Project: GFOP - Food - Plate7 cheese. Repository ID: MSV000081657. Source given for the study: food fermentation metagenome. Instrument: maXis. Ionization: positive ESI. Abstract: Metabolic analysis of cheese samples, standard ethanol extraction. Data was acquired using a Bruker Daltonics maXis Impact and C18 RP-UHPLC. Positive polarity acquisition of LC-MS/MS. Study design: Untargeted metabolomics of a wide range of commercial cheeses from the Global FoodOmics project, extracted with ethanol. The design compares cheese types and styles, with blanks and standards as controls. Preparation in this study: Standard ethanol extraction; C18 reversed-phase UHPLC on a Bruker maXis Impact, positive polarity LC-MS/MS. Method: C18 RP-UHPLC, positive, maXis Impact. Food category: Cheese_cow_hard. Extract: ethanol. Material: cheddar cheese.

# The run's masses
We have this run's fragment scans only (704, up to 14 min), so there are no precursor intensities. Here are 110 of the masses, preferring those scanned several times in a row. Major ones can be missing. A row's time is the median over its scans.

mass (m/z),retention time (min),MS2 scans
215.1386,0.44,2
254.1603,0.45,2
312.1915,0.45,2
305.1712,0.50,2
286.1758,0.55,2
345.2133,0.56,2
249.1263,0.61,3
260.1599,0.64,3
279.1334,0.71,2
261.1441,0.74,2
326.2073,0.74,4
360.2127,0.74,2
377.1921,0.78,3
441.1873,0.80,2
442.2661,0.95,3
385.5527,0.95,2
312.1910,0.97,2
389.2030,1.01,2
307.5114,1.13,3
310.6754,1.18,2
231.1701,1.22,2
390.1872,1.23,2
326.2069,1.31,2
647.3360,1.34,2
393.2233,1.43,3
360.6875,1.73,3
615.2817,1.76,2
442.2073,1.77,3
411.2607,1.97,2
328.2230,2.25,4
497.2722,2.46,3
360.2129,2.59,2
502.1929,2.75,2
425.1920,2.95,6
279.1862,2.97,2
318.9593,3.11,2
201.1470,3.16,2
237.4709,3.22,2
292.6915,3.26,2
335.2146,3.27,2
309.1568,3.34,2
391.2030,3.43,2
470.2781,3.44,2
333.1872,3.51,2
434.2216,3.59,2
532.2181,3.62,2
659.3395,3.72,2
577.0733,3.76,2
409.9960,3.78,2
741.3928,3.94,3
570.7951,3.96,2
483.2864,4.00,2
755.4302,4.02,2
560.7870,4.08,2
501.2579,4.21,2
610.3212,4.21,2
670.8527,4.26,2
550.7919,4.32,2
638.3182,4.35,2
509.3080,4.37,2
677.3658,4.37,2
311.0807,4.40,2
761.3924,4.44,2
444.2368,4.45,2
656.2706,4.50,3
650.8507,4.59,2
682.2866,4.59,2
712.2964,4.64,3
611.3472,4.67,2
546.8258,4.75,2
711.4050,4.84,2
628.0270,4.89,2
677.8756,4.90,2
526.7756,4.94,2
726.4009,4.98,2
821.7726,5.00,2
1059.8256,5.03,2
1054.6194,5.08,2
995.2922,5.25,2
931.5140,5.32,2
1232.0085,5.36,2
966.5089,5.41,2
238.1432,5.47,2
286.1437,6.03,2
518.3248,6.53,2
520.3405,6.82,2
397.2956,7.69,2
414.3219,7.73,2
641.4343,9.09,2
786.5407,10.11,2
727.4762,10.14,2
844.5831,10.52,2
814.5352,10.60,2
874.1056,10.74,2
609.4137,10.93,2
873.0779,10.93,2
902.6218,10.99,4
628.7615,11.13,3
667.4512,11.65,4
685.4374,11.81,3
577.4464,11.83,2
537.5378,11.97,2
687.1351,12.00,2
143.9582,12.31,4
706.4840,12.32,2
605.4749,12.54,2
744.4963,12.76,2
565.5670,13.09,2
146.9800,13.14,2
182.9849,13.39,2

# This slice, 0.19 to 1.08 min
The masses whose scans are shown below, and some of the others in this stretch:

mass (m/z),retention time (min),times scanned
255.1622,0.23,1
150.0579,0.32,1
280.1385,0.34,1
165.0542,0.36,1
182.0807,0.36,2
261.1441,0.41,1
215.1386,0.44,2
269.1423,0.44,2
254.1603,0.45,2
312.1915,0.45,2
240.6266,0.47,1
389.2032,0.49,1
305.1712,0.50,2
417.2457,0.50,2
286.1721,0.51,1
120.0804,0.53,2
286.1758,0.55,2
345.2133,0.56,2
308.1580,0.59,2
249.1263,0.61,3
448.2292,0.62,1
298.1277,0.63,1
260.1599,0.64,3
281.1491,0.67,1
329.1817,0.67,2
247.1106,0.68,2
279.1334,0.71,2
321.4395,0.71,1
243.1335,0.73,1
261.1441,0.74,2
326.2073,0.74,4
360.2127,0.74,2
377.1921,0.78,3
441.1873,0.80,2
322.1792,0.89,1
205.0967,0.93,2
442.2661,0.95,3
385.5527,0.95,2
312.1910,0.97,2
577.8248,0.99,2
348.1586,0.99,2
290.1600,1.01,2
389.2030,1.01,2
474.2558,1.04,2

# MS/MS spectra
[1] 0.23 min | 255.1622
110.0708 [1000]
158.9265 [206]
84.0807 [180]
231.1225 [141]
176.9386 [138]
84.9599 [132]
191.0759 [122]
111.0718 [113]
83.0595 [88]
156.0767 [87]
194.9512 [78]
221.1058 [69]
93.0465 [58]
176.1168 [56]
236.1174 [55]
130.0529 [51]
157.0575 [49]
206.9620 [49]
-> By mass alone: 84.0807 C5H10N+, 83.0595 C4H7N2+.

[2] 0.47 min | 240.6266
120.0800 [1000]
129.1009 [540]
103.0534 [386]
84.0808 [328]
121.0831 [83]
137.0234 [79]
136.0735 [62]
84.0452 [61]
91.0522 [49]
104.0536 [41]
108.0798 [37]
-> No annotation.

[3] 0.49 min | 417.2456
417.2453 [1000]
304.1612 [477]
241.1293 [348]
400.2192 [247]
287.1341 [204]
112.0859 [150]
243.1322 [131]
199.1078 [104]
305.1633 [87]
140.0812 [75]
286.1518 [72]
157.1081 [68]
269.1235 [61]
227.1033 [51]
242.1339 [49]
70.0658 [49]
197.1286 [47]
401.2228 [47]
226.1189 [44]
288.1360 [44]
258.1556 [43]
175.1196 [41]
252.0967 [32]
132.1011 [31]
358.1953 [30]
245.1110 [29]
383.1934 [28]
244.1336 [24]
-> Tentatively Arg-Glu-Ile, CCC(C)C(NC(=O)C(CCC(=O)O)NC(=O)C(N)CCCN=C(N)N)C(=O)O or a related isomer (C17H32N6O6, [M+H]+). Confidence 0.51.
Chance of each structure for C17H32N6O6 [M+H]+:
  Arg-Glu-Ile, CCC(C)C(NC(=O)C(CCC(=O)O)NC(=O)C(N)CCCN=C(N)N)C(=O)O (0.16)
  Arg-Glu-Leu, CC(C)CC(NC(=O)C(CCC(=O)O)NC(=O)C(N)CCCN=C(N)N)C(=O)O (0.10)
  none of these (0.74)
Peak formulas, by exact mass:
  70.0658 = C4H8N+
  112.0859 = C5H10N3+
  132.1011 = C6H14NO2+
  140.0812 = C6H10N3O+
  157.1081 = C6H13N4O+
  197.1286 = C10H17N2O2+
  199.1078 = C9H15N2O3+
  226.1189 = C10H16N3O3+ (C7H17N3O3 lost)
  241.1293 = C10H17N4O3+ (C7H16N2O3 lost)
  243.1322 = C11H19N2O4+ (C6H14N4O2 lost)
  258.1556 = C10H20N5O3+ (C7H13NO3 lost)
  269.1235 = C11H17N4O4+ (C6H16N2O2 lost)
  287.1341 = C11H19N4O5+ (C6H14N2O lost)
  304.1612 = C11H22N5O5+ (C6H11NO lost)
  358.1953 = C16H28N3O6+ (CH5N3 lost)
  400.2192 = C17H30N5O6+ (NH3 lost)
  417.2453 = C17H33N6O6+ precursor

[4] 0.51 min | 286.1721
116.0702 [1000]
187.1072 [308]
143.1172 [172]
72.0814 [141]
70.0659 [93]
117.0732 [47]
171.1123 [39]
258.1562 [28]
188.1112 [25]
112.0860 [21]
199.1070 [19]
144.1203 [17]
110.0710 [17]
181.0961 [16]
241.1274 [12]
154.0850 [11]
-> By mass alone: 116.0702 C5H10NO2+, 72.0814 C4H10N+, 70.0659 C4H8N+.

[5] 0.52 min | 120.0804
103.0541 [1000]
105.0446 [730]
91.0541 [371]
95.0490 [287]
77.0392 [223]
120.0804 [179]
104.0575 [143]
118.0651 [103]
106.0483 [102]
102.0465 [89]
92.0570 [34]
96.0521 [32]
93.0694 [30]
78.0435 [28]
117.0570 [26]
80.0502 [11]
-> The ion is C8H10N+. Confidence 1.00.
Peak formulas, by exact mass:
  77.0392 = C6H5+ (C2H5N lost)
  91.0541 = C7H7+ (CH3N lost)
  103.0541 = C8H7+ (NH3 lost)
  120.0804 = C8H10N+ precursor

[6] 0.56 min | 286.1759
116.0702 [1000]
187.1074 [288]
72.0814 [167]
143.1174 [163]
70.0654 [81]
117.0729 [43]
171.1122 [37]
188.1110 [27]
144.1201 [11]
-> Tentatively Ala-Val-Pro, CC(N)C(=O)NC(C(=O)N1CCCC1C(=O)O)C(C)C or a related isomer (C13H23N3O4, [M+H]+). Confidence 0.50.
Peak formulas, by exact mass:
  70.0654 = C4H8N+
  72.0814 = C4H10N+
  116.0702 = C5H10NO2+ (C8H14N2O2 lost)
  143.1174 = C7H15N2O+ (C6H9NO3 lost)
  187.1074 = C8H15N2O3+ (C5H9NO lost)

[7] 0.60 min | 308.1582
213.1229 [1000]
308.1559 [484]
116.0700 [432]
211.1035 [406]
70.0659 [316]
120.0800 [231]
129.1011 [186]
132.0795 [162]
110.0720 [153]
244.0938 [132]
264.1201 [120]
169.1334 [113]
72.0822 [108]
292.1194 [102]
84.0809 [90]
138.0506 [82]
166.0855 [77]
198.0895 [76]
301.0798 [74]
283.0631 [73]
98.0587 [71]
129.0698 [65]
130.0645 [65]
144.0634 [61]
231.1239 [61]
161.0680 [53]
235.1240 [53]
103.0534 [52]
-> Elutes with scan 6, and together they fit one molecule, C13H23N3O4, as [M+H]+ there and [M+Na]+ here. So this ion is probably C13H23N3NaO4+.
Peak formulas, by exact mass:
  70.0659 = C4H8N+
  84.0809 = C5H10N+
  98.0587 = C5H8NO+
  103.0534 = C8H7+
  116.0700 = C5H10NO2+ (C8H13N2NaO2 lost)
  120.0800 = C8H10N+ (C5H13N2NaO4 lost)
  129.0698 = C10H9+
  129.1011 = C6H13N2O+ (C7H10NNaO3 lost)
  130.0645 = C9H8N+
  132.0795 = C9H10N+
  144.0634 = C4H11NNaO3+ (C9H12N2O lost)
  161.0680 = C7H10N2NaO+ (C6H13NO3 lost)
  166.0855 = C9H12NO2+ (C4H11N2NaO2 lost)
  169.1334 = C9H17N2O+ (C4H6NNaO3 lost)
  211.1035 = C8H16N2NaO3+ (C5H7NO lost)
  213.1229 = C10H17N2O3+ (C3H6NNaO lost)
  264.1201 = C12H19NNaO4+ (CH4N2 lost)
  308.1559 = C13H23N3NaO4+ precursor

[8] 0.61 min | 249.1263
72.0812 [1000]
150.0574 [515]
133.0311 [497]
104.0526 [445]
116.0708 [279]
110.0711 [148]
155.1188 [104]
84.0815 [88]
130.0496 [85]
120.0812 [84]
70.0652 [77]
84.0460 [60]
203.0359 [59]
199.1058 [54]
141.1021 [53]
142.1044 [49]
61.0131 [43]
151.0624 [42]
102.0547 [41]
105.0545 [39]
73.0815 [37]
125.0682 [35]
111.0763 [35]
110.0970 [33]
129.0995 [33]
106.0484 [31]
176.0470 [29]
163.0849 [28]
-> C10H20N2O3S, [M+H]+: CSCCC(NC(=O)C(N)C(C)C)C(=O)O or an isomer (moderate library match).
Peak formulas, by exact mass:
  70.0652 = C4H8N+ (C6H13NO3S lost)
  72.0812 = C4H10N+ (C6H11NO3S lost)
  84.0815 = C5H10N+ (C5H11NO3S lost)
  102.0547 = C4H8NO2+ (C6H13NOS lost)
  104.0526 = C4H10NS+ (C6H11NO3 lost)
  130.0496 = C5H8NO3+ (C5H13NS lost)
  133.0311 = C5H9O2S+ (C5H12N2O lost)
  150.0574 = C5H12NO2S+ (C5H9NO lost)

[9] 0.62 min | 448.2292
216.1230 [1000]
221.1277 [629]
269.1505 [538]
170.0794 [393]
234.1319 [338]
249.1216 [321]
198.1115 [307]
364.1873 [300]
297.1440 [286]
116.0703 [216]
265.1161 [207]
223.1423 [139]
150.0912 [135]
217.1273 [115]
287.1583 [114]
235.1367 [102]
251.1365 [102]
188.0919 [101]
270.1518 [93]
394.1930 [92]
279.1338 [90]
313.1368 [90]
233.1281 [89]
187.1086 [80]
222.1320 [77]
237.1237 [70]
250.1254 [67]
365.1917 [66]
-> C19H34N3O9+; most likely C19H33N3O9 as [M+H]+. No structure assigned. Confidence 0.85.
Chance of each structure for C19H33N3O9 [M+H]+:
  CC(NC(=O)C(NCC(=O)C(O)C(O)C(O)CO)C(C)C)C(=O)N1CCCC1C(=O)O (in silico) (0.18)
  none of these (0.82)
Peak formulas, by exact mass:
  116.0703 = C5H10NO2+
  150.0912 = C9H12NO+
  188.0919 = C8H14NO4+
  198.1115 = C10H16NO3+
  216.1230 = C10H18NO4+
  221.1277 = C12H17N2O2+
  223.1423 = C12H19N2O2+
  233.1281 = C13H17N2O2+
  234.1319 = C10H20NO5+
  237.1237 = C12H17N2O3+
  269.1505 = C16H19N3O+•
  287.1583 = C13H23N2O5+ (C6H11NO4 lost)
  297.1440 = C14H21N2O5+ (C5H13NO4 lost)
  313.1368 = C14H21N2O6+ (C5H13NO3 lost)
  364.1873 = C18H26N3O5+

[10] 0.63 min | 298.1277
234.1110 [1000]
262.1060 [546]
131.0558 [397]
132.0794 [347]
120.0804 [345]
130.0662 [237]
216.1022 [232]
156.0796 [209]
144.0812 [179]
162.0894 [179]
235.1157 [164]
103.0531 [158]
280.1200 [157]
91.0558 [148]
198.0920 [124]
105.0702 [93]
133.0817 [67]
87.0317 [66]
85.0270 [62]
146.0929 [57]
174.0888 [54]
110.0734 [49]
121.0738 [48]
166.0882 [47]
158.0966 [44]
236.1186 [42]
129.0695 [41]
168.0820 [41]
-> C14H20NO6+; most likely C14H19NO6 as [M+H]+. No structure assigned. Confidence 0.98. Likely class: Carboxylic acids and derivatives.
Chance of each structure for C14H19NO6 [M+H]+:
  O=C(O)C(Cc1ccccc1)NCC1(O)OCC(O)C1O (0.28)
  O=CC(NC(Cc1ccccc1)C(=O)O)C(O)C(O)CO (in silico) (0.05)
  O=C(O)C(Cc1ccccc1)N=CC(O)C(O)C(O)CO (in silico) (0.03)
  none of these (0.64)
Peak formulas, by exact mass:
  103.0531 = C8H7+ (C6H13NO6 lost)
  105.0702 = C8H9+ (C6H11NO6 lost)
  120.0804 = C8H10N+ (C6H10O6 lost)
  129.0695 = C10H9+ (C4H11NO6 lost)
  132.0794 = C9H10N+ (C5H10O6 lost)
  144.0812 = C10H10N+ (C4H10O6 lost)
  156.0796 = C11H10N+
  158.0966 = C11H12N+ (C3H8O6 lost)
  198.0920 = C13H12NO+
  216.1022 = C13H14NO2+
  234.1110 = C13H16NO3+ (CH2O2 + H2O lost)
  262.1060 = C14H16NO4+ (2 H2O lost)

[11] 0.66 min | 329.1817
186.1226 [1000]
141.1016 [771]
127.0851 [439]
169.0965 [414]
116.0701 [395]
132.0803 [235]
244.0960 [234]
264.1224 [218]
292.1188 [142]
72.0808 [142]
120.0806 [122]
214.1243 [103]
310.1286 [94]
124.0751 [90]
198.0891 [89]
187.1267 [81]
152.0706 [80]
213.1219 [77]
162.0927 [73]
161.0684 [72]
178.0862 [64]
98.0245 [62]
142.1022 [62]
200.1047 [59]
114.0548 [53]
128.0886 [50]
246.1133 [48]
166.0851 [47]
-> C14H25N4O5+; most likely C14H24N4O5 as [M+H]+. No structure assigned. Confidence 0.97.
Chance of each structure for C14H24N4O5 [M+H]+:
  Asn-Val-Pro, CC(C)C(NC(=O)C(N)CC(N)=O)C(=O)N1CCCC1C(=O)O (0.48)
  none of these (0.52)
Peak formulas, by exact mass:
  72.0808 = C4H10N+
  114.0548 = C5H8NO2+
  116.0701 = C5H10NO2+
  120.0806 = C8H10N+
  124.0751 = C7H10NO+
  132.0803 = C9H10N+ (C5H15N3O5 lost)
  141.1016 = C7H13N2O+ (C7H12N2O4 lost)
  152.0706 = C8H10NO2+ (C6H15N3O3 lost)
  166.0851 = C9H12NO2+ (C5H13N3O3 lost)
  169.0965 = C8H13N2O2+ (C6H12N2O3 lost)
  178.0862 = C10H12NO2+ (C4H13N3O3 lost)
  186.1226 = C8H16N3O2+ (C6H9NO3 lost)
  213.1219 = C10H17N2O3+ (C4H8N2O2 lost)

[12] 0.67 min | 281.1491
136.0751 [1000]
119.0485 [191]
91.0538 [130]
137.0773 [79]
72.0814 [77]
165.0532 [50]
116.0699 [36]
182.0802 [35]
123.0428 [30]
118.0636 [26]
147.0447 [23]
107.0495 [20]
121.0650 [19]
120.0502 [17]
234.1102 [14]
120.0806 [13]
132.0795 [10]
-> [M+H]+ of Tyrosyl-Valine (C14H20N2O4); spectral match. CC(C)C(NC(=O)C(N)Cc1ccc(O)cc1)C(=O)O Regioisomers cannot be ruled out by MS2.
Peak formulas, by exact mass:
  72.0814 = C4H10N+ valine immonium
  91.0538 = C7H7+ benzyl/tropylium
  116.0699 = C5H10NO2+ (piece *NC(C(=O)O)C(C)C)
  119.0485 = C8H7O+ (C6H14N2O3 lost)
  121.0650 = C8H9O+ (C6H12N2O3 lost)
  136.0751 = C8H10NO+ tyrosine immonium
  165.0532 = C9H9O3+ (C5H12N2O lost)
  182.0802 = C9H12NO3+ (C5H9NO lost)

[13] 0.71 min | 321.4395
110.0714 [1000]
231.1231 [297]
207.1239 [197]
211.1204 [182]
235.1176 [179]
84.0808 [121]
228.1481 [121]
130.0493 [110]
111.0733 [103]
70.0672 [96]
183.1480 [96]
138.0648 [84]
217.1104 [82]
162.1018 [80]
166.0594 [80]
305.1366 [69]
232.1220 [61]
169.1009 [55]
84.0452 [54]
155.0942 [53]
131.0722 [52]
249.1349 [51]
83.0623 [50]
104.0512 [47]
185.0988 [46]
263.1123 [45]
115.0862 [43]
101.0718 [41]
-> By mass alone: 84.0808 C5H10N+.

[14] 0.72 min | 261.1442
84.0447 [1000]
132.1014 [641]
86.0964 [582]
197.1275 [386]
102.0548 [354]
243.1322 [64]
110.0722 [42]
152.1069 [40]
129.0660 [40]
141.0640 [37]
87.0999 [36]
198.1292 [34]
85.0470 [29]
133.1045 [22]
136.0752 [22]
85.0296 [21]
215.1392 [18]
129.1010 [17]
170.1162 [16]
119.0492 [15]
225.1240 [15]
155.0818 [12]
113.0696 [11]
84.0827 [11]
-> C11H21N2O5+; most likely C11H20N2O5 as [M+H]+. No structure assigned. Confidence 1.00. Likely class: Carboxylic acids and derivatives.
Chance of each structure for C11H20N2O5 [M+H]+:
  Glu-Leu, CC(C)CC(NC(=O)C(N)CCC(=O)O)C(=O)O (0.50)
  glutamylisoleucine, CCC(C)C(NC(=O)C(N)CCC(=O)O)C(=O)O (0.04)
  none of these (0.46)
Peak formulas, by exact mass:
  84.0447 = C4H6NO+ (C7H15NO4 lost)
  86.0964 = C5H12N+ (C6H9NO5 lost)
  102.0548 = C4H8NO2+ (C7H13NO3 lost)
  132.1014 = C6H14NO2+ (C5H7NO3 lost)
  152.1069 = C9H14NO+ (C2H7NO4 lost)
  197.1275 = C10H17N2O2+ (CH2O2 + H2O lost)
  243.1322 = C11H19N2O4+ (H2O lost)

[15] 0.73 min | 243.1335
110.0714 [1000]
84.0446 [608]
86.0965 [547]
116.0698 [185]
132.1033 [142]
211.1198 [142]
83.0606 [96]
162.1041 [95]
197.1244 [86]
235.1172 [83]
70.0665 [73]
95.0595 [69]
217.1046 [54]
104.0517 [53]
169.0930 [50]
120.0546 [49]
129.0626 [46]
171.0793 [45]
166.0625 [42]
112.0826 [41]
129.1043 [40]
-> Elutes with scan 14, and together they fit one molecule, C11H20N2O5, as [M+H]+ there and [M+H-H2O]+ here. So this ion is probably C11H19N2O4+.
Peak formulas, by exact mass:
  83.0606 = C4H7N2+ (C7H12O4 lost)
  84.0446 = C4H6NO+ (C7H13NO3 lost)
  86.0965 = C5H12N+ (C6H7NO4 lost)
  95.0595 = C5H7N2+ (C6H12O4 lost)
  116.0698 = C5H10NO2+ (C6H9NO2 lost)

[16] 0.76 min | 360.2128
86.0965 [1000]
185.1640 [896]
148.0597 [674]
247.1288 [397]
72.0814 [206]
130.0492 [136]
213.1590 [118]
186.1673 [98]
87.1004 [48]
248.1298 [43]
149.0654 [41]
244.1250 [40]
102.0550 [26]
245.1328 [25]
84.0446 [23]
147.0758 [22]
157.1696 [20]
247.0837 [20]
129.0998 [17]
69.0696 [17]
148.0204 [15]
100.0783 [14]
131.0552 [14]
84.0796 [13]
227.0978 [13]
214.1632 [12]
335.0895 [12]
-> C16H30N3O6+; most likely C16H29N3O6 as [M+H]+. No structure assigned. Confidence 0.97.
Chance of each structure for C16H29N3O6 [M+H]+:
  Leu-Val-Glu, CC(C)CC(N)C(=O)NC(C(=O)NC(CCC(=O)O)C(=O)O)C(C)C (0.18)
  Ile-Val-Glu, CCC(C)C(N)C(=O)NC(C(=O)NC(CCC(=O)O)C(=O)O)C(C)C (0.09)
  Val-Leu-Glu, CC(C)CC(NC(=O)C(N)C(C)C)C(=O)NC(CCC(=O)O)C(=O)O (0.04)
  none of these (0.69)
Peak formulas, by exact mass:
  72.0814 = C4H10N+
  86.0965 = C5H12N+
  130.0492 = C5H8NO3+
  148.0597 = C5H10NO4+
  185.1640 = C10H21N2O+ (C6H9NO5 lost)
  213.1590 = C11H21N2O2+ (C5H9NO4 lost)
  247.1288 = C10H19N2O5+ (C6H11NO lost)

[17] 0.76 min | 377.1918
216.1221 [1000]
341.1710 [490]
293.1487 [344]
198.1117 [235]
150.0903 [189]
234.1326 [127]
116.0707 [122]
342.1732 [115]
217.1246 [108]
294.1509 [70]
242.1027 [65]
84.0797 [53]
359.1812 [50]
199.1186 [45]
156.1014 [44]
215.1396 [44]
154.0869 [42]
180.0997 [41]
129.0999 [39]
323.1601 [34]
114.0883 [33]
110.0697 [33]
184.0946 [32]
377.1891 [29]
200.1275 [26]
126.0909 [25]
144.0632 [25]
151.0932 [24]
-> C16H29N2O8+; most likely C16H28N2O8 as [M+H]+. No structure assigned. Confidence 0.99.
Chance of each structure for C16H28N2O8 [M+H]+:
  CC(C)C(NCC(=O)C(O)C(O)C(O)CO)C(=O)N1CCCC1C(=O)O (in silico) (0.14)
  none of these (0.86)
Peak formulas, by exact mass:
  84.0797 = C5H10N+
  116.0707 = C5H10NO2+
  150.0903 = C9H12NO+
  156.1014 = C8H14NO2+
  198.1117 = C10H16NO3+ (C6H13NO5 lost)
  215.1396 = C10H19N2O3+ (C6H10O5 lost)
  216.1221 = C10H18NO4+ (C6H11NO4 lost)
  234.1326 = C10H20NO5+ (C6H9NO3 lost)
  242.1027 = C11H16NO5+ (C5H13NO3 lost)
  293.1487 = C15H21N2O4+
  341.1710 = C16H25N2O6+ (2 H2O lost)
  359.1812 = C16H27N2O7+ (H2O lost)
  377.1891 = C16H29N2O8+ precursor

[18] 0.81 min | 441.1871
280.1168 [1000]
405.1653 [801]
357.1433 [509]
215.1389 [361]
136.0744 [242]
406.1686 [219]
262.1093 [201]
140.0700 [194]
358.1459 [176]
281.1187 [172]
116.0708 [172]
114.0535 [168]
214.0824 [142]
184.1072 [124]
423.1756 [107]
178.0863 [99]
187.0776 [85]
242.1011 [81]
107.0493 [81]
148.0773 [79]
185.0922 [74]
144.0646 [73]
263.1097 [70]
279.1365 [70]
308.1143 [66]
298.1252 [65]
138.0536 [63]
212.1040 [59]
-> C20H29N2O9+; most likely C20H28N2O9 as [M+H]+. No structure assigned. Confidence 0.94.
Chance of each structure for C20H28N2O9 [M+H]+:
  O=C(CNC(Cc1ccc(O)cc1)C(=O)N1CCCC1C(=O)O)C(O)C(O)C(O)CO (in silico) (0.07)
  O=C(O)C1CCCN1C(=O)C(Cc1ccc(O)cc1)NCC1(O)OC(CO)C(O)C1O (in silico) (0.06)
  none of these (0.87)
Peak formulas, by exact mass:
  107.0493 = C7H7O+
  116.0708 = C5H10NO2+
  136.0744 = C8H10NO+
  138.0536 = C7H8NO2+
  140.0700 = C7H10NO2+
  144.0646 = C6H10NO3+
  178.0863 = C10H12NO2+
  185.0922 = C8H13N2O3+
  214.0824 = C10H14O5+•
  215.1389 = C10H19N2O3+
  242.1011 = C11H16NO5+ (C9H13NO4 lost)
  262.1093 = C17H14N2O+•
  279.1365 = C19H19O2+
  280.1168 = C14H18NO5+ (C6H11NO4 lost)
  357.1433 = C19H21N2O5+
  405.1653 = C20H25N2O7+ (2 H2O lost)
  423.1756 = C20H27N2O8+ (H2O lost)

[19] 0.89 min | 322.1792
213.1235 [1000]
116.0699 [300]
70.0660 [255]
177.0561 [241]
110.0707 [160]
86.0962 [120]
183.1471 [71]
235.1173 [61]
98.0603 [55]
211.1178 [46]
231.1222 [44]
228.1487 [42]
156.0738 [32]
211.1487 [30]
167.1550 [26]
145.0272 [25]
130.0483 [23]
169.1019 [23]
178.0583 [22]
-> By mass alone: 116.0699 C5H10NO2+, 98.0603 C5H8NO+, 86.0962 C5H12N+.

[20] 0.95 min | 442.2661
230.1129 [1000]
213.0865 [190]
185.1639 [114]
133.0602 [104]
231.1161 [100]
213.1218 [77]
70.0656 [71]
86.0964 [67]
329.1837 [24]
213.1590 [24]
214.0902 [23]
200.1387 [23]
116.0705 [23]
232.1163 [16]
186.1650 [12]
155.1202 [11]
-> C20H36N5O6+; most likely C20H35N5O6 as [M+H]+. No structure assigned. Confidence 0.99.
Chance of each structure for C20H35N5O6 [M+H]+:
  CCC(C)C(N)C(=O)NC(C(=O)N1CCCC1C(=O)NC(CC(N)=O)C(=O)O)C(C)C (in silico) (0.10)
  CC(C)CC(N)C(=O)NC(C(=O)N1CCCC1C(=O)NC(CC(N)=O)C(=O)O)C(C)C (in silico) (0.07)
  none of these (0.83)
Peak formulas, by exact mass:
  70.0656 = C4H8N+
  86.0964 = C5H12N+
  133.0602 = C4H9N2O3+
  185.1639 = C10H21N2O+
  213.0865 = C9H13N2O4+
  213.1218 = C10H17N2O3+
  230.1129 = C9H16N3O4+

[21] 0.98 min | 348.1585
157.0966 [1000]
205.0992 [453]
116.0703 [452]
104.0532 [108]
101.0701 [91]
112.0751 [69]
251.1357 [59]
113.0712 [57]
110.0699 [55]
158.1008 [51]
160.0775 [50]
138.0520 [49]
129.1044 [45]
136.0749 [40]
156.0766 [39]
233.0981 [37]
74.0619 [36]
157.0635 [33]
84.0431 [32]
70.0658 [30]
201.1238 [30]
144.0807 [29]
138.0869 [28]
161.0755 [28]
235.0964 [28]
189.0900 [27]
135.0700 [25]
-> C14H26N3O5S+; most likely C14H25N3O5S as [M+H]+. No structure assigned. Confidence 0.98.
Chance of each structure for C14H25N3O5S [M+H]+:
  Thr-Met-Pro, CSCCC(NC(=O)C(N)C(C)O)C(=O)N1CCCC1C(=O)O (0.49)
  none of these (0.51)
Peak formulas, by exact mass:
  101.0701 = C4H9N2O+
  104.0532 = C4H10NS+
  110.0699 = C5H8N3+
  112.0751 = C6H10NO+
  113.0712 = C5H9N2O+
  116.0703 = C5H10NO2+
  136.0749 = C8H10NO+
  157.0966 = C7H13N2O2+ (C7H13NO3S lost)
  205.0992 = C8H17N2O2S+ (C6H9NO3 lost)

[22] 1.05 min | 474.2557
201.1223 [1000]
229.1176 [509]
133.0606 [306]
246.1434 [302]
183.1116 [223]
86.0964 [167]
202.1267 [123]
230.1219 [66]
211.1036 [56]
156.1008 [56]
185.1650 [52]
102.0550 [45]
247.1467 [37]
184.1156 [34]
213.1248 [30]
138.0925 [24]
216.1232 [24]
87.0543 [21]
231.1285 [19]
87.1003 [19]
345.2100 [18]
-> The ion is C20H36N5O8+. Confidence 1.00.
Peak formulas, by exact mass:
  86.0964 = C5H12N+
  102.0550 = C4H8NO2+
  133.0606 = C4H9N2O3+
  156.1008 = C8H14NO2+
  183.1116 = C9H15N2O2+
  185.1650 = C10H21N2O+
  201.1223 = C9H17N2O3+
  211.1036 = C5H15N4O5+
  229.1176 = C10H17N2O4+
  246.1434 = C10H20N3O4+

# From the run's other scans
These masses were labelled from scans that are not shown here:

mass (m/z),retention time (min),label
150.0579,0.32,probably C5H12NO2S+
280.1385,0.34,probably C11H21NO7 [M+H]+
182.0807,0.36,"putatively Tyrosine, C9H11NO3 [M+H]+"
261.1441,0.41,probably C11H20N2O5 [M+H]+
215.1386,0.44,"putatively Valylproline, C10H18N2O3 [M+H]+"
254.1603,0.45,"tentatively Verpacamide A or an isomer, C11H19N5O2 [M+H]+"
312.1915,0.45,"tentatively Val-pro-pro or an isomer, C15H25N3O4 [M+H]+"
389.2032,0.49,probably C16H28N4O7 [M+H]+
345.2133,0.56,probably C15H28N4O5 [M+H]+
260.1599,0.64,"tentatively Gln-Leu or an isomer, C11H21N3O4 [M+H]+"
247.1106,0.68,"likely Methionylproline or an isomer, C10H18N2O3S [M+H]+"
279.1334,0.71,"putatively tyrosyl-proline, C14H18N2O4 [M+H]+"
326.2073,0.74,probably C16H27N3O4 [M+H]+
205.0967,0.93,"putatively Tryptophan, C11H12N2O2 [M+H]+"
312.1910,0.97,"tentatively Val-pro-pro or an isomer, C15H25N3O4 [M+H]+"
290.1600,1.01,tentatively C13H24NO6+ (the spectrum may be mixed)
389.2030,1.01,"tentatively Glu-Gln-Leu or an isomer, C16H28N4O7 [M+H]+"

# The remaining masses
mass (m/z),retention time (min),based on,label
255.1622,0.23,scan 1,unknown
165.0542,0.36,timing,probably [M+H-NH3]+ of the molecule that gives 182.0807 (putatively Tyrosine)
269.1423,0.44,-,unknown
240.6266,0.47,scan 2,unknown
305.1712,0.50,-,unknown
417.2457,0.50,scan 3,"tentatively Arg-Glu-Ile or an isomer, C17H32N6O6 [M+H]+"
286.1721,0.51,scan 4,unknown
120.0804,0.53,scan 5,C8H10N+
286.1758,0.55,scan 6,"tentatively Ala-Val-Pro or an isomer, C13H23N3O4 [M+H]+"
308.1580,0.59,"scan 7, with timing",probably [M+Na]+ of the molecule that gives 286.1758 (tentatively Ala-Val-Pro or an isomer)
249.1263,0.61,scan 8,"tentatively CSCCC(NC(=O)C(N)C(C)C)C(=O)O or an isomer, C10H20N2O3S [M+H]+"
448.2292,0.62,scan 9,probably C19H33N3O9 [M+H]+
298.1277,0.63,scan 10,probably C14H19NO6 [M+H]+
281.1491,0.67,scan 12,"putatively Tyrosyl-Valine, C14H20N2O4 [M+H]+"
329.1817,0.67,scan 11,probably C14H24N4O5 [M+H]+
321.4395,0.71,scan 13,unknown
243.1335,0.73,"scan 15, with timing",probably [M+H-H2O]+ of the molecule that gives 261.1441 (C11H20N2O5)
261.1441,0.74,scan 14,probably C11H20N2O5 [M+H]+
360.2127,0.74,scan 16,probably C16H29N3O6 [M+H]+
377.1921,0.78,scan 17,probably C16H28N2O8 [M+H]+
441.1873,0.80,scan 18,probably C20H28N2O9 [M+H]+
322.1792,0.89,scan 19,unknown
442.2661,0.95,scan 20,probably C20H35N5O6 [M+H]+
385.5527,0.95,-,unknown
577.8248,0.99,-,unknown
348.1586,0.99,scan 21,probably C14H25N3O5S [M+H]+
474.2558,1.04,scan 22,C20H36N5O8+

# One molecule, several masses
- At 0.36 min, 2 masses probably come from one molecule, putatively Tyrosine (C9H11NO3): 182.0807 [M+H]+ and 165.0542 [M+H-NH3]+.
- At 0.55 min, 2 masses probably come from one molecule, tentatively Ala-Val-Pro or an isomer (C13H23N3O4): 286.1758 [M+H]+ and 308.1580 [M+Na]+.
- At 0.74 min, 2 masses probably come from one molecule, C11H20N2O5: 261.1441 [M+H]+ and 243.1335 [M+H-H2O]+.